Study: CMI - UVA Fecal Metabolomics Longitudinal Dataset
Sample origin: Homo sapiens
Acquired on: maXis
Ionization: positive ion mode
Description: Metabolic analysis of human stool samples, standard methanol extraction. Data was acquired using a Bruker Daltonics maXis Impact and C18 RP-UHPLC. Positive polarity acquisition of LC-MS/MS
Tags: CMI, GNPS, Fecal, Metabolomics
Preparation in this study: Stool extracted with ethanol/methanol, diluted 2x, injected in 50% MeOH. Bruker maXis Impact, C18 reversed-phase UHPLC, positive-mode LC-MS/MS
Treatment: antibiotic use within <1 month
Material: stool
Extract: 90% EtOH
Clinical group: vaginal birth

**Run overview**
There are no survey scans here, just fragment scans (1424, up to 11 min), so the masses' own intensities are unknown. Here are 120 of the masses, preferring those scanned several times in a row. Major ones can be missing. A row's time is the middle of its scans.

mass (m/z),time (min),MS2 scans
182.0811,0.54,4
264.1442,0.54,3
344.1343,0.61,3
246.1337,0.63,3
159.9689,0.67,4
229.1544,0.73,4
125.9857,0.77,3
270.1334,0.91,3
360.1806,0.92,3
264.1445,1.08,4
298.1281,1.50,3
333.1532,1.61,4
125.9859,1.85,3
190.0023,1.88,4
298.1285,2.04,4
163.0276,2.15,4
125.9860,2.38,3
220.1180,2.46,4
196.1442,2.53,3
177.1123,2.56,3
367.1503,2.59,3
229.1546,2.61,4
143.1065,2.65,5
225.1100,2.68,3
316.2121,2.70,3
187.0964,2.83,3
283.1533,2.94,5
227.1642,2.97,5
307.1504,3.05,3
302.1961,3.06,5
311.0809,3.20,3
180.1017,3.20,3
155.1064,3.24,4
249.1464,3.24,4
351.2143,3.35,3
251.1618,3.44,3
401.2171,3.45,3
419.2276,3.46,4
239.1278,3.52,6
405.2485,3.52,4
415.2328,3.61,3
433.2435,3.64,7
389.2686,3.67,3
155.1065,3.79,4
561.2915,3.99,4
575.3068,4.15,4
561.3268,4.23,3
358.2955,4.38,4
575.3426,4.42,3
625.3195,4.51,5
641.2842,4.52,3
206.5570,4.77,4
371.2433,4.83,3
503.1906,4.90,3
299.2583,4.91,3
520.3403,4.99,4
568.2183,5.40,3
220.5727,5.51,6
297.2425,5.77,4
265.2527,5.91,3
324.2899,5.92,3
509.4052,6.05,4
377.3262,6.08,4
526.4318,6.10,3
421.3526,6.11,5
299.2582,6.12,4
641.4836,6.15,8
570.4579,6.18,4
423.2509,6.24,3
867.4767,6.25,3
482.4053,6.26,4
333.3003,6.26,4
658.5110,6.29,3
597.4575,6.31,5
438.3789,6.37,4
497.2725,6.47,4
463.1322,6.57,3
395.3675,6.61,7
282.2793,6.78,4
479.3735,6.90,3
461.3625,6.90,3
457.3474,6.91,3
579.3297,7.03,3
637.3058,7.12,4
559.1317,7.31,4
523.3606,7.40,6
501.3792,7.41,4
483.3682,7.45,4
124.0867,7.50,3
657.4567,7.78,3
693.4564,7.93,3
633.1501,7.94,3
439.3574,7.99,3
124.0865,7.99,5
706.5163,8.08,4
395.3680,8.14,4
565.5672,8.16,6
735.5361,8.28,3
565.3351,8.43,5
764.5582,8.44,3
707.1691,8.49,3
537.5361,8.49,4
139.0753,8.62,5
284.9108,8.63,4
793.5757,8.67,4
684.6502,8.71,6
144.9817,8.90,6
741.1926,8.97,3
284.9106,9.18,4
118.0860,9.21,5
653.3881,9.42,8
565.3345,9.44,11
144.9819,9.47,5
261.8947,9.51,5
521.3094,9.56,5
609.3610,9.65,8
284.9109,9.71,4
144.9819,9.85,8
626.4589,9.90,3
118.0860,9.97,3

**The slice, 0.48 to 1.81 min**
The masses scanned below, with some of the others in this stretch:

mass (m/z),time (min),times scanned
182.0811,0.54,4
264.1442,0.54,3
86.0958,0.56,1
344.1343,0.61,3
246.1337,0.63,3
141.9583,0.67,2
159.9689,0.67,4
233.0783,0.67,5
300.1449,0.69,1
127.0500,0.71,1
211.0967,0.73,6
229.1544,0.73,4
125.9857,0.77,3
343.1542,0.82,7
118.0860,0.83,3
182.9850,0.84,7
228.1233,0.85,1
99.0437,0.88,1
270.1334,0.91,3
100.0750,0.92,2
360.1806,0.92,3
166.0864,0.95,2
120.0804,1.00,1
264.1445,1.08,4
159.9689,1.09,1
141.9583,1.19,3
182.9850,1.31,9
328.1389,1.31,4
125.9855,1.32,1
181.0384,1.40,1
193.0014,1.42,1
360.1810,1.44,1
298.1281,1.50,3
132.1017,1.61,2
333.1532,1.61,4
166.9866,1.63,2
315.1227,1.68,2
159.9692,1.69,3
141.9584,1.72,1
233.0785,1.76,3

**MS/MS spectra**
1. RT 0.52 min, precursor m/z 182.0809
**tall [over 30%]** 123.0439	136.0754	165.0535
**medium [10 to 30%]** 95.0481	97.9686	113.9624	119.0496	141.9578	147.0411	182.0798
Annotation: Likely Tyrosine, NC(Cc1ccc(O)cc1)C(=O)O (C9H11NO3, [M+H]+). Confidence 0.89. Likely class: Carboxylic acids and derivatives.
Peaks: 95.0481 = C6H7O+ (loss of C3H5NO2); 119.0496 = C8H7O+ (loss of CH5NO2); 123.0439 = C7H7O2+ (loss of C2H5NO); 136.0754 = C8H10NO+ tyrosine immonium; 165.0535 = C9H9O3+ (loss of NH3); 182.0798 = precursor
Structure candidates for C9H11NO3 [M+H]+, most likely first: Tyrosine, NC(Cc1ccc(O)cc1)C(=O)O, p=0.89; something else, p=0.11

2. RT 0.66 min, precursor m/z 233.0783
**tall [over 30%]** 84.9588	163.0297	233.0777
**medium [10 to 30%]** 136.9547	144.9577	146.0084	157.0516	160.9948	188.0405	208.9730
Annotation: The ion is C11H14NaO4+. Another ion of the same compound would help confirm this. Much of the strong signal is not assigned to this ion.

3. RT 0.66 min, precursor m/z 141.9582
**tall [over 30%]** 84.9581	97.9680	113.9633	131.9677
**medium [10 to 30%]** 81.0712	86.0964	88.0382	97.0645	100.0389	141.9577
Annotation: Neutral losses: CO to 113.9633, CO2 to 97.9680.

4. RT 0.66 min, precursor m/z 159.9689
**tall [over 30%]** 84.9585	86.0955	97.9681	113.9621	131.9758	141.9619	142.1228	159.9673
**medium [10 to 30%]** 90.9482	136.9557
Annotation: Ion formula probably C4H2NO4S+. This scan alone may not settle the call.

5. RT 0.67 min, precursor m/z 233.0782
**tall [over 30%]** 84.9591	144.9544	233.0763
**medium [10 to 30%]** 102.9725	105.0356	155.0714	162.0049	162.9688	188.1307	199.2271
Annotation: Ion formula probably C11H14NaO4+. Another ion of the same compound would help confirm this. Much of the strong signal is not assigned to this ion.

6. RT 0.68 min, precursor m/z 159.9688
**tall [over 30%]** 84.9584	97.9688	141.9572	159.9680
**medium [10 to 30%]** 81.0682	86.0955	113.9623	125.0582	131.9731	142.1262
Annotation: Likely inorganic or metal-containing ion. This scan alone may not settle the call. Confidence 0.75.

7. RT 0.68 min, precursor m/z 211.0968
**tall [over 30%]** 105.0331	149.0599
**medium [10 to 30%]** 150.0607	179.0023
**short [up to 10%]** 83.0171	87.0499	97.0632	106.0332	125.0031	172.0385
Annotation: Likely 2-(2-Hydroxyethoxy)ethyl benzoate, O=C(OCCOCCO)c1ccccc1 (C11H14O4, [M+H]+). Confidence 0.77. Likely class: Benzene and substituted derivatives. This scan alone may not settle the call.
Peaks: 105.0331 = C7H5O+ benzoyl; 149.0599 = C9H9O2+ (loss of C2H6O2)
Structure candidates for C11H14O4 [M+H]+, most likely first: 2-(2-Hydroxyethoxy)ethyl benzoate, O=C(OCCOCCO)c1ccccc1, p=0.77; something else, p=0.23

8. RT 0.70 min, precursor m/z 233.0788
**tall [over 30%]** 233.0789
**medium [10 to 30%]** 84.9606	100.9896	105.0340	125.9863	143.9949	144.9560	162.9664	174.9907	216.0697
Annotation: Ion formula probably C11H14NaO4+. Another ion of the same compound would help confirm this. Much of the strong signal is not assigned to this ion.

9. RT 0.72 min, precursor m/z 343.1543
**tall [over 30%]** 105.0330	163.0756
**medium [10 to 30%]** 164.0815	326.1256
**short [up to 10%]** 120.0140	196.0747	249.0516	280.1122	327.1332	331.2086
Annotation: [M+H]+ of C20H22O5; a weak lead is Di(propylene glycol) dibenzoate, CC(COCC(C)OC(=O)c1ccccc1)OC(=O)c1ccccc1 or something close to it. This scan alone may not settle the call. Confidence 0.69.
Peaks: 105.0330 = C7H5O+; 163.0756 = C10H11O2+
Structure candidates for C20H22O5 [M+H]+, most likely first: Di(propylene glycol) dibenzoate, CC(COCC(C)OC(=O)c1ccccc1)OC(=O)c1ccccc1, p=0.39; 2-(2-benzoyloxypropoxy)propyl benzoate, CC(COC(=O)c1ccccc1)OCC(C)OC(=O)c1ccccc1, p=0.07; 3-(3-benzoyloxypropoxy)propyl benzoate, O=C(OCCCOCCCOC(=O)c1ccccc1)c1ccccc1, p=0.06; something else, p=0.48

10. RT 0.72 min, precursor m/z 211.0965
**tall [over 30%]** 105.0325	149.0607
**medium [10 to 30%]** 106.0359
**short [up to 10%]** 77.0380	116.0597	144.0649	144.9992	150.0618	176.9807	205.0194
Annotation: The ion is C11H15O4+. This scan alone may not settle the call.

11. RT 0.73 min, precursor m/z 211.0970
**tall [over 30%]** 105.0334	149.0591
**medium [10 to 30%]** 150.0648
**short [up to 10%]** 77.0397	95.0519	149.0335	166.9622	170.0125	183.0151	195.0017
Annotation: Likely 2-(2-Hydroxyethoxy)ethyl benzoate, O=C(OCCOCCO)c1ccccc1 (C11H14O4, [M+H]+). Confidence 0.76. Likely class: Benzene and substituted derivatives. This scan alone may not settle the call.
Peaks: 105.0334 = C7H5O+ benzoyl; 149.0591 = C9H9O2+ (loss of C2H6O2)
Structure candidates for C11H14O4 [M+H]+, most likely first: 2-(2-Hydroxyethoxy)ethyl benzoate, O=C(OCCOCCO)c1ccccc1, p=0.76; something else, p=0.24

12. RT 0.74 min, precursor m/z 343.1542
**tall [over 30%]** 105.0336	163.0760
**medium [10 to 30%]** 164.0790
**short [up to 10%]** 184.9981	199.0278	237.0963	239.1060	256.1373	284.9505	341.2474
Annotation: The ion is C20H23O5+.

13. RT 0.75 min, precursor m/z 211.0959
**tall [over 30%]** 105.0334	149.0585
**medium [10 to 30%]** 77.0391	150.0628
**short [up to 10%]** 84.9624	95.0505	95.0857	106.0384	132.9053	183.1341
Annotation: Tentatively 2-(2-Hydroxyethoxy)ethyl benzoate, O=C(OCCOCCO)c1ccccc1 (C11H14O4, [M+H]+). Confidence 0.64. Likely class: Benzene and substituted derivatives. This scan alone may not settle the call.
Peaks: 77.0391 = C6H5+; 95.0857 = C7H11+; 105.0334 = C7H5O+; 149.0585 = C9H9O2+ (loss of C2H6O2)
Structure candidates for C11H14O4 [M+H]+, most likely first: 2-(2-Hydroxyethoxy)ethyl benzoate, O=C(OCCOCCO)c1ccccc1, p=0.64; something else, p=0.36

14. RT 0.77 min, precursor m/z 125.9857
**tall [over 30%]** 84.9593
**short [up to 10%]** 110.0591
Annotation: Likely calcium adduct ion: CaC3H4NO2+. This scan alone may not settle the call. Confidence 0.82.

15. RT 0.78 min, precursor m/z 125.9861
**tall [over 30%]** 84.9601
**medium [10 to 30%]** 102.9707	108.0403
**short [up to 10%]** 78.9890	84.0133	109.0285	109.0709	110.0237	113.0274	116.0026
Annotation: Likely calcium adduct ion: CaC3H4NO2+. Confidence 0.65.

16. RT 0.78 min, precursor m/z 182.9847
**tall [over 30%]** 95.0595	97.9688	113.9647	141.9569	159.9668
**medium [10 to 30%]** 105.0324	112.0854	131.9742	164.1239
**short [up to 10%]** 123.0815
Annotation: Likely inorganic or metal-containing ion. Confidence 0.80.

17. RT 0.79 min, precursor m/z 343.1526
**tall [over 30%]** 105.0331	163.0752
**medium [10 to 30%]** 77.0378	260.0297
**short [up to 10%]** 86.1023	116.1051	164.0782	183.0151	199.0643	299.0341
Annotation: Likely Di(propylene glycol) dibenzoate, CC(COCC(C)OC(=O)c1ccccc1)OC(=O)c1ccccc1 or a close isomer (C20H22O5, [M+H]+). Confidence 0.75. Likely class: Benzene and substituted derivatives.
Peaks: 77.0378 = C6H5+; 105.0331 = C7H5O+; 163.0752 = C10H11O2+
Structure candidates for C20H22O5 [M+H]+, most likely first: Di(propylene glycol) dibenzoate, CC(COCC(C)OC(=O)c1ccccc1)OC(=O)c1ccccc1, p=0.43; 3-(2-benzoyloxypropoxy)propyl benzoate, CC(COCCCOC(=O)c1ccccc1)OC(=O)c1ccccc1, p=0.10; 2-(2-benzoyloxypropoxy)propyl benzoate, CC(COC(=O)c1ccccc1)OCC(C)OC(=O)c1ccccc1, p=0.09; something else, p=0.38

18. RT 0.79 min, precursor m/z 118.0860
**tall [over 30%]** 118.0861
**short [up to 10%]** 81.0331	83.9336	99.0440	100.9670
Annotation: Ion formula probably C5H12NO2+.

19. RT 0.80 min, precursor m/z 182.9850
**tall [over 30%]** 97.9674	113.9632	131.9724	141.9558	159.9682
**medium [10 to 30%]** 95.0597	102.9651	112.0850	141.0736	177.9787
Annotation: Likely inorganic or metal-containing ion. Confidence 0.80.

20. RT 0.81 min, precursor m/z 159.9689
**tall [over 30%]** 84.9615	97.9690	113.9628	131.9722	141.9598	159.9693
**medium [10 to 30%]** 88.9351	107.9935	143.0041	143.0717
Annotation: Ion formula probably C4H2NO4S+. This scan alone may not settle the call.

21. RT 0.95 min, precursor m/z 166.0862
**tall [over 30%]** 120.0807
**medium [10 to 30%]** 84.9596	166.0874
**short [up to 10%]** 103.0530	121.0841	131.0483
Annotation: [M+H]+ of C9H11NO2: Phenylalanine, NC(Cc1ccccc1)C(=O)O. Confidence 0.91. Likely class: Carboxylic acids and derivatives.
Peaks: 103.0530 = C8H7+ (loss of CH5NO2); 120.0807 = C8H10N+ phenylalanine immonium; 131.0483 = C9H7O+ (loss of H2O + NH3); 166.0874 = precursor
Structure candidates for C9H11NO2 [M+H]+, most likely first: Phenylalanine, NC(Cc1ccccc1)C(=O)O, p=0.91; something else, p=0.09

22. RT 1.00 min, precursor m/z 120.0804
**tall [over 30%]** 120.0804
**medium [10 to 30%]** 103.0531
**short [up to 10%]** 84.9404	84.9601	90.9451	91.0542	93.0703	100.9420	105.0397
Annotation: The ion is C8H10N+. May be an in-source fragment. Confidence 1.00.
Peaks: 91.0542 = C7H7+ (loss of CH3N); 93.0703 = C7H9+ (loss of HCN); 103.0531 = C8H7+ (loss of NH3); 120.0804 = precursor

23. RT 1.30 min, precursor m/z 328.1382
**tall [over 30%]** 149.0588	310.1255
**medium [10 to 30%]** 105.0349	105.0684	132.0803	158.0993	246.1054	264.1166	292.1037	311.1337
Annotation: Ion formula probably C19H22NO2S+. Confidence 0.58.
Peaks: 132.0803 = C9H10N+; 149.0588 = C9H9O2+; 158.0993 = C8H16NS+; 246.1054 = C15H18OS+•; 264.1166 = C15H20O2S+•; 310.1255 = C19H20NOS+ (loss of H2O); 311.1337 = C19H21NOS+•
Structure candidates for C19H21NO2S [M+H]+, most likely first: CN1CCC(C2(O)c3ccccc3CC(=O)c3sccc32)CC1, p=0.44; something else, p=0.56

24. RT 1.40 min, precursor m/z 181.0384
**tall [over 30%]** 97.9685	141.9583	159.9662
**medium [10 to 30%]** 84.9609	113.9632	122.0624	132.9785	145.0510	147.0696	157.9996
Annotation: Likely inorganic or metal-containing ion. Confidence 0.80.

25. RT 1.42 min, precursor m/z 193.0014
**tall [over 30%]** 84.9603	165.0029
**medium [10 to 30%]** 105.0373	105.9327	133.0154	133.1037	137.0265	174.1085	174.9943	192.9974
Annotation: No confident match or formula.

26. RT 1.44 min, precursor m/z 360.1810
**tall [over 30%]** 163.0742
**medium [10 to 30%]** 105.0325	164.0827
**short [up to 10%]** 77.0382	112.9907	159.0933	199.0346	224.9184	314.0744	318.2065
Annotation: The ion is C20H26NO5+. This scan alone may not settle the call. Confidence 0.97.
Peaks: 77.0382 = C6H5+; 105.0325 = C7H5O+; 163.0742 = C10H11O2+; 164.0827 = C10H12O2+•

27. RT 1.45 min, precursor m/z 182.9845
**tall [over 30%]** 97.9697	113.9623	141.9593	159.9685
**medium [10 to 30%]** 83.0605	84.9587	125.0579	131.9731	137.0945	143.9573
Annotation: Likely inorganic or metal-containing ion. This scan alone may not settle the call. Confidence 0.74.

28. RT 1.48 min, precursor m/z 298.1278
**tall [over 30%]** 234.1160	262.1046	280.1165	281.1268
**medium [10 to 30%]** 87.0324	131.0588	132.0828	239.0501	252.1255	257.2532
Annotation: Ion formula probably C14H20NO6+.

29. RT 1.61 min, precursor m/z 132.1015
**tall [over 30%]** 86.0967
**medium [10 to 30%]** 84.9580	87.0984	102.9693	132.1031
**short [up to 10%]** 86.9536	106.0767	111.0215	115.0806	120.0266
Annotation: [M+H]+ of C6H13NO2; a weak lead is Leucine, CC(C)CC(N)C(=O)O or something close to it. Confidence 0.57. Likely class: Carboxylic acids and derivatives. This scan alone may not settle the call.
Peaks: 86.0967 = C5H12N+ (loss of CH2O2); 132.1031 = precursor

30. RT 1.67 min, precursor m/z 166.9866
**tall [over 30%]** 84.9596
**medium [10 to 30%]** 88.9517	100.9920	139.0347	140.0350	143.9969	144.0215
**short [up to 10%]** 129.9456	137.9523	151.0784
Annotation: Likely inorganic or metal-containing ion. This scan alone may not settle the call. Confidence 0.65.

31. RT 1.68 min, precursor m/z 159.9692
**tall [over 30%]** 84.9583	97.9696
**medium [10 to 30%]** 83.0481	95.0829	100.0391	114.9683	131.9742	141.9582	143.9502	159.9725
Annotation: Ion formula probably C4H2NO4S+. This scan alone may not settle the call.

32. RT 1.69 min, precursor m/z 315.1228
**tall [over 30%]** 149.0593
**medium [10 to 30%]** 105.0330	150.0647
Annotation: Likely Diethylene glycol dibenzoate, O=C(OCCOCCOC(=O)c1ccccc1)c1ccccc1 (C18H18O5, [M+H]+). Confidence 0.84.
Peaks: 105.0330 = C7H5O+ benzoyl; 149.0593 = C9H9O2+
Structure candidates for C18H18O5 [M+H]+, most likely first: Diethylene glycol dibenzoate, O=C(OCCOCCOC(=O)c1ccccc1)c1ccccc1, p=0.84; something else, p=0.16

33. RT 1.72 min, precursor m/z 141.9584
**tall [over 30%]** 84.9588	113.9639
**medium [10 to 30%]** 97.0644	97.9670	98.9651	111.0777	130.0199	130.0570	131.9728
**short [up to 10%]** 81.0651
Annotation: Likely inorganic or metal-containing ion. Confidence 0.80.

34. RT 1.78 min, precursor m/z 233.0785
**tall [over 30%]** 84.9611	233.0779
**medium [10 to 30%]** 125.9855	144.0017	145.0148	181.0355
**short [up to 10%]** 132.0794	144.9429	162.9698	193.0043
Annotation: The ion is C11H14NaO4+. Another ion of the same compound would help confirm this.

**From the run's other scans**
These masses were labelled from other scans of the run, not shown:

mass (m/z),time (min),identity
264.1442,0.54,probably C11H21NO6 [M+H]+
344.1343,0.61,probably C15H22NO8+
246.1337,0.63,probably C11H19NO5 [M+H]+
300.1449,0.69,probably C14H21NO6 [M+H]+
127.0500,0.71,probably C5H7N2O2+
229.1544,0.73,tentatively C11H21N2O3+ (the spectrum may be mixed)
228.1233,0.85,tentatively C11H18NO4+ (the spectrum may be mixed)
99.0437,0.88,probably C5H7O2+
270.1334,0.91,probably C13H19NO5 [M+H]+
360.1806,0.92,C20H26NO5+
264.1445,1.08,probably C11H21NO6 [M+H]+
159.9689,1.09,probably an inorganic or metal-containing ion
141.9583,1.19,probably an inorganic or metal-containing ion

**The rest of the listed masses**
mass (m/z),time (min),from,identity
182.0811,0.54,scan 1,"likely Tyrosine, C9H11NO3 [M+H]+"
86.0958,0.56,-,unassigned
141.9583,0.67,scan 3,unassigned
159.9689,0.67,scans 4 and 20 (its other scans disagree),tentatively C4H2NO4S+
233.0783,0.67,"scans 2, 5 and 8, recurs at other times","probably C11H14NaO4+ (the spectrum may be mixed) (perhaps background, or a peak's tail)"
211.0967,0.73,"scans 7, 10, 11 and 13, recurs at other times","likely 2-(2-Hydroxyethoxy)ethyl benzoate, C11H14O4 [M+H]+, usually a lab contaminant (perhaps background, or a peak's tail)"
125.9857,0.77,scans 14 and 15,probably a calcium adduct ion
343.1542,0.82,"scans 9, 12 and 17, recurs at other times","likely Di(propylene glycol) dibenzoate or an isomer, C20H22O5 [M+H]+, usually a lab contaminant (perhaps background, or a peak's tail)"
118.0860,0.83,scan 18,tentatively C5H12NO2+
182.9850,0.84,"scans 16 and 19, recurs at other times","probably an inorganic or metal-containing ion (perhaps background, or a peak's tail)"
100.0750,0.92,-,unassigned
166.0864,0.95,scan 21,"Phenylalanine, C9H11NO2 [M+H]+"
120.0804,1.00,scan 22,C8H10N+
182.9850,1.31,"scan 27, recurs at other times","probably an inorganic or metal-containing ion (perhaps background, or a peak's tail)"
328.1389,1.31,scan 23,tentatively C19H22NO2S+
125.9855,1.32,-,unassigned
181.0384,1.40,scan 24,probably an inorganic or metal-containing ion
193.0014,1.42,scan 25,unassigned
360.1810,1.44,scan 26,probably C20H26NO5+
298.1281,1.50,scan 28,tentatively C14H20NO6+
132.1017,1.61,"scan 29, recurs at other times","tentatively Leucine or an isomer, C6H13NO2 [M+H]+ (perhaps background, or a peak's tail)"
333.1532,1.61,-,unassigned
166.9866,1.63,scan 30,probably an inorganic or metal-containing ion
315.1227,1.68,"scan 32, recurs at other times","likely Diethylene glycol dibenzoate, C18H18O5 [M+H]+, usually a lab contaminant (perhaps background, or a peak's tail)"
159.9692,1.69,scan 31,tentatively C4H2NO4S+
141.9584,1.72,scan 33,probably an inorganic or metal-containing ion
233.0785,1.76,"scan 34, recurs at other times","probably C11H14NaO4+ (perhaps background, or a peak's tail)"